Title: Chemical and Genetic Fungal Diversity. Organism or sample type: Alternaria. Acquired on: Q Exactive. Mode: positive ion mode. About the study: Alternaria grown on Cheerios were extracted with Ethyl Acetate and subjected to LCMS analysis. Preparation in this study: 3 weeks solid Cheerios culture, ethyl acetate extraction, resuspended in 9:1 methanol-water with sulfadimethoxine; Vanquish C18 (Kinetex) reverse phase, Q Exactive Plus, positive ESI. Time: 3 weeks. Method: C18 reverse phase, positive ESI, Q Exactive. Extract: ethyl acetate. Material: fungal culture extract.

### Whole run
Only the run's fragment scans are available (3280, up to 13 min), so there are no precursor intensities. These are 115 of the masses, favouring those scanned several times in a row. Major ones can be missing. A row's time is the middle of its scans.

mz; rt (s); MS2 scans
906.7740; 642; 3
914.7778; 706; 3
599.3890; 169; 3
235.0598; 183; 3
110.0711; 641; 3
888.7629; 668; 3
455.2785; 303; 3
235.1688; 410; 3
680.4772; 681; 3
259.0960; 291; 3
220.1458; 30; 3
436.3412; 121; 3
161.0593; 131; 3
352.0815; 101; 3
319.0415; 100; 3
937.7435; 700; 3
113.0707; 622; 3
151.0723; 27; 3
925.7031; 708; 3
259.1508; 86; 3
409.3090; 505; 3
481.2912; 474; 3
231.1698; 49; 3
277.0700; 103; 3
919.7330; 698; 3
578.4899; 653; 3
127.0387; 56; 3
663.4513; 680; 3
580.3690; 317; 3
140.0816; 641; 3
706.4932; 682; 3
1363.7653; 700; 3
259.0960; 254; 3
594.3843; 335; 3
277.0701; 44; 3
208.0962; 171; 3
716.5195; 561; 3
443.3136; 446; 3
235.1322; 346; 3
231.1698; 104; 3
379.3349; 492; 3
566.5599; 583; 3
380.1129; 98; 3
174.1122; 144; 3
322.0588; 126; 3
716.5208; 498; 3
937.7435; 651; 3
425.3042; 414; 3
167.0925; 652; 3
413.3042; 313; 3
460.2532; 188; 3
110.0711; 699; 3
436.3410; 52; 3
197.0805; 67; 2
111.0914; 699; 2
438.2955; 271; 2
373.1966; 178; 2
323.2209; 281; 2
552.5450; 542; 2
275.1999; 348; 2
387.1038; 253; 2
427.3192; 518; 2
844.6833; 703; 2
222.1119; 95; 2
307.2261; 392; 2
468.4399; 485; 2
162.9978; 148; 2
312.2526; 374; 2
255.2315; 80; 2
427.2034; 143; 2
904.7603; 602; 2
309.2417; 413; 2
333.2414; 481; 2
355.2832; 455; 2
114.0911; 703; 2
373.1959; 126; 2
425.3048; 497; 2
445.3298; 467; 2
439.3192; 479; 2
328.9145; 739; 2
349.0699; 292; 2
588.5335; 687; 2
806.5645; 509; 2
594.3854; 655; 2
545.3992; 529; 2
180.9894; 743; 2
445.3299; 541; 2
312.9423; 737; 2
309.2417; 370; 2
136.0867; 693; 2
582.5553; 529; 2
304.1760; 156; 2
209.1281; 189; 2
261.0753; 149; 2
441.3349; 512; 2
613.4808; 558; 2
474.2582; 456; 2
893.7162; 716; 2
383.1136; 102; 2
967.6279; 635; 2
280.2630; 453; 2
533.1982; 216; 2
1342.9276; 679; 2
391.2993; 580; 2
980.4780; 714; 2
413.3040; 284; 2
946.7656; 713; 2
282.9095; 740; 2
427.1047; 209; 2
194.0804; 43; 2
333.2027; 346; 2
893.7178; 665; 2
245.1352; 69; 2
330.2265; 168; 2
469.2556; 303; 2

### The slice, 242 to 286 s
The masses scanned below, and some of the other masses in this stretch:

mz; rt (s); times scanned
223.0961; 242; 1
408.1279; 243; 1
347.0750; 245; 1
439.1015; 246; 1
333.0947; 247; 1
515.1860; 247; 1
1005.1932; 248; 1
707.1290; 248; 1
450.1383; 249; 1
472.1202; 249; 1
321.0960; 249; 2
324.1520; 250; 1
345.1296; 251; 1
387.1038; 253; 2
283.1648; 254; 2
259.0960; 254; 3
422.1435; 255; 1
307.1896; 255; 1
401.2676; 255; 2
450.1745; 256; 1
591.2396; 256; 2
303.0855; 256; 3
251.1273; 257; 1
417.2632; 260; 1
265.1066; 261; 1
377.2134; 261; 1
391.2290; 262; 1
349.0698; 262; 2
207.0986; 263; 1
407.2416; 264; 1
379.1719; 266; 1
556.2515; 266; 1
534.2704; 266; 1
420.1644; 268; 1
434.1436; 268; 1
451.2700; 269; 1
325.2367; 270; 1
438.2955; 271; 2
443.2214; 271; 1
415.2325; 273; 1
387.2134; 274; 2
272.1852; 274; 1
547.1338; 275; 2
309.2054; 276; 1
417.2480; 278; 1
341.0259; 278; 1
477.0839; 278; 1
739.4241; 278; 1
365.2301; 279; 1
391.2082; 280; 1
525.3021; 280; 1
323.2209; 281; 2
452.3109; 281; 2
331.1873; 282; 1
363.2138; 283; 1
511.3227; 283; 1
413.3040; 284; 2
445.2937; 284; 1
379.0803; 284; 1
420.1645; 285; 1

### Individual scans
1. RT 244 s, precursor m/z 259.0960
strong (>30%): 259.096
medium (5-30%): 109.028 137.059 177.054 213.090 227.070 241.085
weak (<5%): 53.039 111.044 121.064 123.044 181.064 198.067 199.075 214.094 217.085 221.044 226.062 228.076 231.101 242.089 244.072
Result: The ion is C15H15O4+.
Peak formulas, by exact mass:
  53.039 = C4H5+
  109.028 = C6H5O2+
  111.044 = C6H7O2+
  121.064 = C8H9O+
  123.044 = C7H7O2+
  137.059 = C8H9O2+
  177.054 = C10H9O3+ loss of C5H6O
  181.064 = C13H9O+ loss of C2H6O3
  198.067 = C13H10O2+•
  199.075 = C13H11O2+ loss of C2H4O2
  213.090 = C14H13O2+ loss of CH2O2
  217.085 = C13H13O3+ loss of C2H2O
  227.070 = C14H11O3+ loss of CH4O
  231.101 = C14H15O3+ loss of CO
  241.085 = C15H13O3+ loss of H2O
  259.096 = C15H15O4+ (precursor)

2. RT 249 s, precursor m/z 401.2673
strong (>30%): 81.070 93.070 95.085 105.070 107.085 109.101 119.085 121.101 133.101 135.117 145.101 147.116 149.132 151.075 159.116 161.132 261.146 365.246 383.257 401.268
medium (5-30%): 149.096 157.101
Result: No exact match. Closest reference: terpestacin, CC1=CCC2(C)C(=O)C(=O)C(=C(C)CO)C2CCC(C)C(O)CCC(C)=CCC1 ([M+H]+ 403.2843), shifted by -2.0157 (-H2). Ion C25H37O4+, neutral C25H36O4. Most simply two fewer hydrogens (one more ring or double bond), position undetermined. The formula is firmer than the structure.
Peak formulas, by exact mass:
  81.070 = C6H9+
  93.070 = C7H9+
  95.085 = C7H11+
  105.070 = C8H9+
  107.085 = C8H11+
  109.101 = C8H13+
  119.085 = C9H11+
  133.101 = C10H13+
  135.117 = C10H15+
  145.101 = C11H13+
  147.116 = C11H15+
  149.096 = C10H13O+
  149.132 = C11H17+
  151.075 = C9H11O2+
  157.101 = C12H13+
  159.116 = C12H15+
  161.132 = C12H17+
  365.246 = C25H33O2+ loss of 2 H2O
  383.257 = C25H35O3+ loss of H2O
  401.268 = C25H37O4+ (precursor)

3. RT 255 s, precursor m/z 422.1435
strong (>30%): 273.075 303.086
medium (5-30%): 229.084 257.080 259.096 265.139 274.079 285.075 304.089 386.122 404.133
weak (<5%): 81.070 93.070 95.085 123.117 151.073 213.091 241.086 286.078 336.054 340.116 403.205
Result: C20H24NO9+; most likely C20H23NO9 as [M+H]+. No structure assigned. Class: Benzene and substituted derivatives.
Possible structures for C20H23NO9 [M+H]+ (probability):
  COc1cc(O)c(Oc2cc(C)cc(O)c2C(=O)NC(C(=O)O)C(C)O)c(CO)c1 (in silico): 12%
  not listed: 88%
Peak formulas, by exact mass:
  229.084 = C14H13O3+
  257.080 = C15H13O4+
  259.096 = C15H15O4+
  273.075 = C15H13O5+
  285.075 = C16H13O5+
  303.086 = C16H15O6+
  386.122 = C20H20NO7+ loss of 2 H2O
  404.133 = C20H22NO8+ loss of H2O

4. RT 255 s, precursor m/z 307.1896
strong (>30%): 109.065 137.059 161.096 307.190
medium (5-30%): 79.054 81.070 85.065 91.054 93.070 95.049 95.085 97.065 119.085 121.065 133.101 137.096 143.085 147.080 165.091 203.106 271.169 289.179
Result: The ion is C18H27O4+.
Peak formulas, by exact mass:
  79.054 = C6H7+
  81.070 = C6H9+
  85.065 = C5H9O+
  91.054 = C7H7+
  93.070 = C7H9+
  95.049 = C6H7O+
  95.085 = C7H11+
  97.065 = C6H9O+
  109.065 = C7H9O+
  119.085 = C9H11+
  121.065 = C8H9O+
  133.101 = C10H13+
  137.059 = C8H9O2+
  137.096 = C9H13O+
  143.085 = C11H11+
  147.080 = C10H11O+
  161.096 = C11H13O+
  165.091 = C10H13O2+
  203.106 = C13H15O2+
  271.169 = C18H23O2+ loss of 2 H2O
  289.179 = C18H25O3+ loss of H2O
  307.190 = C18H27O4+ (precursor)

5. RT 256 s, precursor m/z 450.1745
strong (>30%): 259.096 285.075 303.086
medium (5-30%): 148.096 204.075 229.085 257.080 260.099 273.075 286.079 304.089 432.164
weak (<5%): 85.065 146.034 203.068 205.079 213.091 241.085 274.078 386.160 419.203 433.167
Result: C22H28NO9+; most likely C22H27NO9 as [M+H]+. No structure assigned.
Peak formulas, by exact mass:
  148.096 = C6H14NO3+
  213.091 = C14H13O2+
  229.085 = C14H13O3+
  241.085 = C15H13O3+
  257.080 = C15H13O4+
  259.096 = C15H15O4+
  273.075 = C15H13O5+
  285.075 = C16H13O5+
  303.086 = C16H15O6+
  432.164 = C22H26NO8+ loss of H2O

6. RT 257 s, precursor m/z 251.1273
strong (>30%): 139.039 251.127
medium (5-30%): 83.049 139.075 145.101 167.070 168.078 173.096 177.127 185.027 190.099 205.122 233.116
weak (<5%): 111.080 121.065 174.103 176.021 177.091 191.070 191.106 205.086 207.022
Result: C14H19O4+; most likely C14H18O4 as [M+H]+. No structure assigned. Class: Pyrans.
Peak formulas, by exact mass:
  83.049 = C5H7O+
  111.080 = C7H11O+
  121.065 = C8H9O+
  139.039 = C7H7O3+
  139.075 = C8H11O2+
  145.101 = C11H13+
  167.070 = C9H11O3+ loss of C5H8O
  168.078 = C9H12O3+•
  173.096 = C12H13O+ loss of C2H6O3
  177.091 = C11H13O2+ loss of C3H6O2
  177.127 = C12H17O+ loss of C2H2O3
  191.070 = C11H11O3+ loss of C3H8O
  191.106 = C12H15O2+ loss of C2H4O2
  205.086 = C12H13O3+ loss of C2H6O
  205.122 = C13H17O2+ loss of CH2O2
  233.116 = C14H17O3+ loss of H2O
  251.127 = C14H19O4+ (precursor)

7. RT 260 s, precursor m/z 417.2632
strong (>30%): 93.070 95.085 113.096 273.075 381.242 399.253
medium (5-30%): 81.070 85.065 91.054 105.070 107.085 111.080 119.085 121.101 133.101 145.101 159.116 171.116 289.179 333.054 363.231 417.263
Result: The ion is C25H37O5+.
Peak formulas, by exact mass:
  81.070 = C6H9+
  85.065 = C5H9O+
  91.054 = C7H7+
  93.070 = C7H9+
  95.085 = C7H11+
  105.070 = C8H9+
  107.085 = C8H11+
  111.080 = C7H11O+
  113.096 = C7H13O+
  119.085 = C9H11+
  133.101 = C10H13+
  145.101 = C11H13+
  159.116 = C12H15+
  171.116 = C13H15+
  289.179 = C18H25O3+
  363.231 = C25H31O2+ loss of 3 H2O
  381.242 = C25H33O3+ loss of 2 H2O
  399.253 = C25H35O4+ loss of H2O
  417.263 = C25H37O5+ (precursor)

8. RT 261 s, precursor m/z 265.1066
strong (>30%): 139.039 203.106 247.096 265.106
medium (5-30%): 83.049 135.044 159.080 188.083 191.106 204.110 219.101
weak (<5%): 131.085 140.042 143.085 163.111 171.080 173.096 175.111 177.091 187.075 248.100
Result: The ion is C14H17O5+.
Peak formulas, by exact mass:
  83.049 = C5H7O+
  131.085 = C10H11+
  135.044 = C8H7O2+
  139.039 = C7H7O3+
  159.080 = C11H11O+
  177.091 = C11H13O2+ loss of C3H4O3
  191.106 = C12H15O2+ loss of C2H2O3
  203.106 = C13H15O2+ loss of CH2O3
  219.101 = C13H15O3+ loss of CH2O2
  247.096 = C14H15O4+ loss of H2O
  265.106 = C14H17O5+ (precursor)

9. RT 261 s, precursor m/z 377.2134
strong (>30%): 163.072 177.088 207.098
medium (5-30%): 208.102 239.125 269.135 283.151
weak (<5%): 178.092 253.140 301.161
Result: [M+H]+ of C14H28N6O6; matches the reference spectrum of COCN(CO)c1nc(N(COC)COC)nc(N(COC)COC)n1.
Peak formulas, by exact mass:
  163.072 = C6H7N6+
  177.088 = C7H9N6+
  207.098 = C8H11N6O+
  283.151 = C11H19N6O3+
  301.161 = C11H21N6O4+ loss of C3H8O2

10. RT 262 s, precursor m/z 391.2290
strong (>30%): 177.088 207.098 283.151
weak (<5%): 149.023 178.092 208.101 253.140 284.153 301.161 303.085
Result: [M+H]+, C15H30N6O6, COCN(COC)c1nc(N(COC)COC)nc(N(COC)COC)n1, Hexa(methoxymethyl)melamine [level 2] No standard was run, so an isomer is possible. Compound class: Organic nitrogen compounds / Organonitrogen compounds.
Peak formulas, by exact mass:
  177.088 = C7H9N6+
  207.098 = C8H11N6O+
  301.161 = C11H21N6O4+ loss of C4H10O2

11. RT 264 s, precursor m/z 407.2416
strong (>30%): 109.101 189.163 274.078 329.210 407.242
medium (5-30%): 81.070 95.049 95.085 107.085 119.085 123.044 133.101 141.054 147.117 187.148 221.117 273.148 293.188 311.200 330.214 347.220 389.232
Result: C23H35O6+; most likely C23H34O6 as [M+H]+. No structure assigned. Class: Prenol lipids.
Peak formulas, by exact mass:
  81.070 = C6H9+
  95.049 = C6H7O+
  95.085 = C7H11+
  107.085 = C8H11+
  109.101 = C8H13+
  119.085 = C9H11+
  123.044 = C7H7O2+
  133.101 = C10H13+
  141.054 = C7H9O3+
  147.117 = C11H15+
  187.148 = C14H19+
  189.163 = C14H21+
  221.117 = C13H17O3+
  273.148 = C17H21O3+
  311.200 = C21H27O2+
  329.210 = C21H29O3+ loss of C2H6O3
  347.220 = C21H31O4+ loss of C2H4O2
  389.232 = C23H33O5+ loss of H2O
  407.242 = C23H35O6+ (precursor)

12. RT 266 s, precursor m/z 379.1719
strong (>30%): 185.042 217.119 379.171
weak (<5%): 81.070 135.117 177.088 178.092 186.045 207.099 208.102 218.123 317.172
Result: C18H28NaO7+; most likely C18H28O7 as [M+Na]+. No structure assigned.
Possible structures for C18H28O7 [M+Na]+ (probability):
  C=CC1(C)CCCC(C)=C1CC(=O)OC1OC(CO)C(O)C(O)C1O: 10%
  not listed: 90%
Peak formulas, by exact mass:
  185.042 = C6H10NaO5+
  217.119 = C12H18NaO2+
  379.171 = C18H28NaO7+ (precursor)

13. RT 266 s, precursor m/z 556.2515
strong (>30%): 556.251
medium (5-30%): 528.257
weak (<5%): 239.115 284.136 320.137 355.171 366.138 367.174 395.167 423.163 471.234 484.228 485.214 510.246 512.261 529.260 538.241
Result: C29H35N5NaO5+; most likely C29H35N5O5 as [M+Na]+. No structure assigned. Class: Carboxylic acids and derivatives.
Peak formulas, by exact mass:
  367.174 = C18H24N4NaO3+
  395.167 = C19H24N4NaO4+
  423.163 = C20H24N4NaO5+
  471.234 = C26H32N4NaO3+ loss of C3H3NO2
  485.214 = C26H30N4NaO4+ loss of C3H5NO
  528.257 = C28H35N5NaO4+ loss of CO
  538.241 = C29H33N5NaO4+ loss of H2O
  556.251 = C29H35N5NaO5+ (precursor)

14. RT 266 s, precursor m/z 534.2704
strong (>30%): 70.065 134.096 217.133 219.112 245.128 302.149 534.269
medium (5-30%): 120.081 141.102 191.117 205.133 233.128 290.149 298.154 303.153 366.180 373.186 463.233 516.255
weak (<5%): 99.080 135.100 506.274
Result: Comes out with scan 13, and together they fit one molecule, C29H35N5O5, as [M+Na]+ there and [M+H]+ here. That would make the ion C29H36N5O5+.
Possible structures for C29H35N5O5 [M+H]+ (probability):
  CC1NC(=O)C(Cc2ccccc2)N(C)C(=O)CNC(=O)C(Cc2ccccc2)NC(=O)C2CCCN2C1=O (in silico): 20%
  not listed: 80%
Peak formulas, by exact mass:
  70.065 = C4H8N+
  99.080 = C6H11O+
  120.081 = C8H10N+
  134.096 = C9H12N+
  141.102 = C7H13N2O+
  191.117 = C11H15N2O+
  205.133 = C12H17N2O+
  217.133 = C13H17N2O+
  219.112 = C12H15N2O2+
  233.128 = C13H17N2O2+
  245.128 = C14H17N2O2+
  290.149 = C15H20N3O3+
  298.154 = C17H20N3O2+
  302.149 = C16H20N3O3+
  366.180 = C21H24N3O3+
  373.186 = C19H25N4O4+
  463.233 = C26H31N4O4+ loss of C3H5NO
  506.274 = C28H36N5O4+ loss of CO
  534.269 = C29H36N5O5+ (precursor)

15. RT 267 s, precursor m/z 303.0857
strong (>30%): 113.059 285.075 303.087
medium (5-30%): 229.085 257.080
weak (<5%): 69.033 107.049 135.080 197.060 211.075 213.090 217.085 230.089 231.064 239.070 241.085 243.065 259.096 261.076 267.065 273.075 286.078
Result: The ion is C16H15O6+.
Peak formulas, by exact mass:
  113.059 = C6H9O2+
  213.090 = C14H13O2+ loss of C2H2O4
  229.085 = C14H13O3+ loss of C2H2O3
  241.085 = C15H13O3+ loss of CH2O3
  257.080 = C15H13O4+ loss of CH2O2
  259.096 = C15H15O4+ loss of CO2
  261.076 = C14H13O5+ loss of C2H2O
  273.075 = C15H13O5+ loss of CH2O
  285.075 = C16H13O5+ loss of H2O
  303.087 = C16H15O6+ (precursor)

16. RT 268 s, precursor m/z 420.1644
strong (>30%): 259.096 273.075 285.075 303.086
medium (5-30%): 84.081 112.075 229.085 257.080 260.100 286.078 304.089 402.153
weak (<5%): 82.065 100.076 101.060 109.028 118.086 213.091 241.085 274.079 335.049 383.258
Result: C21H26NO8+; most likely C21H25NO8 as [M+H]+. No structure assigned. Class: Benzene and substituted derivatives.
Possible structures for C21H25NO8 [M+H]+ (probability):
  COc1cc(O)c(Oc2cc(C)cc(O)c2C(=O)NC(C(=O)O)C(C)C)c(CO)c1 (in silico): 16%
  not listed: 84%
Peak formulas, by exact mass:
  84.081 = C5H10N+
  112.075 = C6H10NO+
  118.086 = C5H12NO2+
  213.091 = C14H13O2+
  229.085 = C14H13O3+
  241.085 = C15H13O3+
  257.080 = C15H13O4+
  259.096 = C15H15O4+
  273.075 = C15H13O5+
  285.075 = C16H13O5+
  303.086 = C16H15O6+
  402.153 = C21H24NO7+ loss of H2O

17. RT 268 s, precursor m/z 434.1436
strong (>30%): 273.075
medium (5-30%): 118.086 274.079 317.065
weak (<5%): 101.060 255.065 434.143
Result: Tentative composition C21H24NO9+.
Peak formulas, by exact mass:
  118.086 = C5H12NO2+
  273.075 = C15H13O5+
  317.065 = C16H13O7+
  434.143 = C21H24NO9+ (precursor)

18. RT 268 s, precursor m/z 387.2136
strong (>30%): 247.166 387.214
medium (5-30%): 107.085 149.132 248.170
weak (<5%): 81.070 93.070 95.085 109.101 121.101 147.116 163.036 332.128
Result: C21H32NaO5+; most likely C21H32O5 as [M+Na]+. No structure assigned.
Possible structures for C21H32O5 [M+Na]+ (probability):
  Talarolutin B, CC1CC(=O)C2=C(O1)OC1(C)CCC3C(C)(C)C(O)CC(O)C3(C)C1C2: 19%
  Tricycloalternarene E, CC(CO)CCCC(C)C1=CCC2(C)OC3=C(CC12O)C(=O)C(O)CC3: 4%
  Tricycloalternarene 6b, CC(CCC(O)C(C)(C)O)C1=CCC2(C)OC3=C(CC12)C(=O)C(O)CC3: 3%
  Tricycloalternarene 6a, CC(CCC(O)C(C)(C)O)C1=CCC2(C)OC3=C(CC12)C(=O)CCC3O: 3%
  not listed: 71%
Peak formulas, by exact mass:
  93.070 = C7H9+
  95.085 = C7H11+
  107.085 = C8H11+
  149.132 = C11H17+
  163.036 = C7H8NaO3+
  247.166 = C14H24NaO2+
  387.214 = C21H32NaO5+ (precursor)

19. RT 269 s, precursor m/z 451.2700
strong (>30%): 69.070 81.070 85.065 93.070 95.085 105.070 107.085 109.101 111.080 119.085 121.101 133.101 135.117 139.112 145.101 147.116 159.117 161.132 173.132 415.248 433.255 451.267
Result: C25H39O7+; most likely C25H38O7 as [M+H]+. No structure assigned.
Peak formulas, by exact mass:
  69.070 = C5H9+
  81.070 = C6H9+
  85.065 = C5H9O+
  93.070 = C7H9+
  95.085 = C7H11+
  105.070 = C8H9+
  107.085 = C8H11+
  109.101 = C8H13+
  111.080 = C7H11O+
  119.085 = C9H11+
  133.101 = C10H13+
  135.117 = C10H15+
  139.112 = C9H15O+
  145.101 = C11H13+
  147.116 = C11H15+
  159.117 = C12H15+
  161.132 = C12H17+
  173.132 = C13H17+
  415.248 = C25H35O5+ loss of 2 H2O
  451.267 = C25H39O7+ (precursor)

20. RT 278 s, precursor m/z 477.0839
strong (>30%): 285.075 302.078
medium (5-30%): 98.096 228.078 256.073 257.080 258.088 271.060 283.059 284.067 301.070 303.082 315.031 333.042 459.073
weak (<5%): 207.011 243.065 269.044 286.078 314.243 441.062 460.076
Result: Tentative formulas, best first: C22H21O10S+ 0.72. If C22H21O10S+: assigned ions: 459.073 C22H19O9S+, 333.042 C16H13O6S+, 315.031 C16H11O5S+, 301.070 C16H13O6+, 285.075 C16H13O5+, 283.059 C16H11O5+, 271.060 C15H11O5+, 269.044 C15H9O5+, 257.080 C15H13O4+, 243.065 C14H11O4+, 207.011 C10H7O3S+. Losses from the precursor: H2O to 459.073.

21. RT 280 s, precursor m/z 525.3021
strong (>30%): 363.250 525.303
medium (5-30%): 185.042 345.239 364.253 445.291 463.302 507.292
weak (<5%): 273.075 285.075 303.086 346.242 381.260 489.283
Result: C26H46NaO9+; most likely C26H46O9 as [M+Na]+. No structure assigned. Class: Prenol lipids.
Peak formulas, by exact mass:
  185.042 = C6H10NaO5+
  345.239 = C20H34NaO3+
  363.250 = C20H36NaO4+
  445.291 = C25H42NaO5+ loss of CH4O4
  463.302 = C25H44NaO6+ loss of CH2O3
  507.292 = C26H44NaO8+ loss of H2O
  525.303 = C26H46NaO9+ (precursor)

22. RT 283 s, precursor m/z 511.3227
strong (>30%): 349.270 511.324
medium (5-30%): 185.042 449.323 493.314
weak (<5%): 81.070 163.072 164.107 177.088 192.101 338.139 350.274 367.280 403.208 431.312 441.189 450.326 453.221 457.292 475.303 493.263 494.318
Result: C26H48NaO8+; most likely C26H48O8 as [M+Na]+. No structure assigned.
Peak formulas, by exact mass:
  163.072 = C8H12NaO2+
  185.042 = C6H10NaO5+
  349.270 = C20H38NaO3+
  367.280 = C20H40NaO4+
  431.312 = C25H44NaO4+ loss of CH4O4
  449.323 = C25H46NaO5+ loss of CH2O3
  493.314 = C26H46NaO7+ loss of H2O
  511.324 = C26H48NaO8+ (precursor)

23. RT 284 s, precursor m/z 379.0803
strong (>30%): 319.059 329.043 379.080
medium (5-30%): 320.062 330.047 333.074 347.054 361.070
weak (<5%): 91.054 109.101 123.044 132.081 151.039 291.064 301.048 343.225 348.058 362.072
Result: Tentative composition C21H15O7+.
Peak formulas, by exact mass:
  319.059 = C19H11O5+ loss of C2H4O2
  333.074 = C20H13O5+ loss of CH2O2
  347.054 = C20H11O6+ loss of CH4O
  361.070 = C21H13O6+ loss of H2O
  379.080 = C21H15O7+ (precursor)

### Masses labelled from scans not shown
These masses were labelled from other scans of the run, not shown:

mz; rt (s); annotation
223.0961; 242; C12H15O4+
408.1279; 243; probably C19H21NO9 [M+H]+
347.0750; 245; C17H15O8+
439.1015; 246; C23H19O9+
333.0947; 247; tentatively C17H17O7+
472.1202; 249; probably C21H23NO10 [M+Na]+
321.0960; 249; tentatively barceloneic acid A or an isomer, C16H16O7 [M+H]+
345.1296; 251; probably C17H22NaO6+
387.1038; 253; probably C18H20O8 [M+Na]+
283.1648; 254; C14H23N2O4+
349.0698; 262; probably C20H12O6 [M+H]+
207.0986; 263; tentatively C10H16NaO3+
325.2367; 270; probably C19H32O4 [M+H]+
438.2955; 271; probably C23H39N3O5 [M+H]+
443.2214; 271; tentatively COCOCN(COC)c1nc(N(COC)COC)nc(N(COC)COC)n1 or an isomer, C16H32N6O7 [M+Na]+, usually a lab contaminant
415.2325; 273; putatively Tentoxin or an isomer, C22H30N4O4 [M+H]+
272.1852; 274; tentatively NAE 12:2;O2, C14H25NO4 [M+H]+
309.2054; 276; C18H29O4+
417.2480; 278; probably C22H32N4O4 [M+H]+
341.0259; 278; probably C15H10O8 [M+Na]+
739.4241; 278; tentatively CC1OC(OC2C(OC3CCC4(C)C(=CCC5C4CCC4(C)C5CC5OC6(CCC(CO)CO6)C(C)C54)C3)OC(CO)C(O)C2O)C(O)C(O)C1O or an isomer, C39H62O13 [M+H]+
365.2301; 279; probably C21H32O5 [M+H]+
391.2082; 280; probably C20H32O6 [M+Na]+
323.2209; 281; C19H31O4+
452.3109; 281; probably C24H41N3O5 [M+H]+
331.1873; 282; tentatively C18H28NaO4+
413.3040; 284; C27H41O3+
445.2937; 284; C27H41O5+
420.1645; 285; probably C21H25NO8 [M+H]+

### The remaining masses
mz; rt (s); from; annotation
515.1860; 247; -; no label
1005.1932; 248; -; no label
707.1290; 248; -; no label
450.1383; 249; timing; probably [M+H]+ of the molecule that gives 472.1202 (C21H23NO10)
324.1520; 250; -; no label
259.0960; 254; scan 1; C15H15O4+
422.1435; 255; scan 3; probably C20H23NO9 [M+H]+
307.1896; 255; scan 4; C18H27O4+
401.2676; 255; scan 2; probably C25H36O4 [M+H]+
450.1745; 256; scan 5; probably C22H27NO9 [M+H]+
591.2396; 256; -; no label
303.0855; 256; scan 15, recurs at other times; C16H15O6+ (perhaps background, or a peak's tail)
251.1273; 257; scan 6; probably C14H18O4 [M+H]+
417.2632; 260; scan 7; C25H37O5+
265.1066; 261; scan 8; C14H17O5+
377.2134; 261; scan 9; putatively COCN(CO)c1nc(N(COC)COC)nc(N(COC)COC)n1, C14H28N6O6 [M+H]+, usually a lab contaminant
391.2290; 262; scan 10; putatively Hexa(methoxymethyl)melamine, C15H30N6O6 [M+H]+, usually a lab contaminant
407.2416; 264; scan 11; probably C23H34O6 [M+H]+
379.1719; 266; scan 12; probably C18H28O7 [M+Na]+
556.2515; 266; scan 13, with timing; probably [M+Na]+ of the molecule that gives 534.2704 (C29H35N5O5)
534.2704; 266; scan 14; probably C29H35N5O5 [M+H]+
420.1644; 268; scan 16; probably C21H25NO8 [M+H]+
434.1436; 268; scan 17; tentatively C21H24NO9+
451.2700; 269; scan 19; probably C25H38O7 [M+H]+
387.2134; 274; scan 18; probably C21H32O5 [M+Na]+
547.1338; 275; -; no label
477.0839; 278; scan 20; no label
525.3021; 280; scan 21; probably C26H46O9 [M+Na]+
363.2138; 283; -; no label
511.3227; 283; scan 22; probably C26H48O8 [M+Na]+
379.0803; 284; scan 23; tentatively C21H15O7+

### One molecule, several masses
- At 249 s, 2 masses probably come from one molecule, C21H23NO10: 472.1202 [M+Na]+ and 450.1383 [M+H]+.
- At 266 s, 2 masses probably come from one molecule, C29H35N5O5: 534.2704 [M+H]+ and 556.2515 [M+Na]+.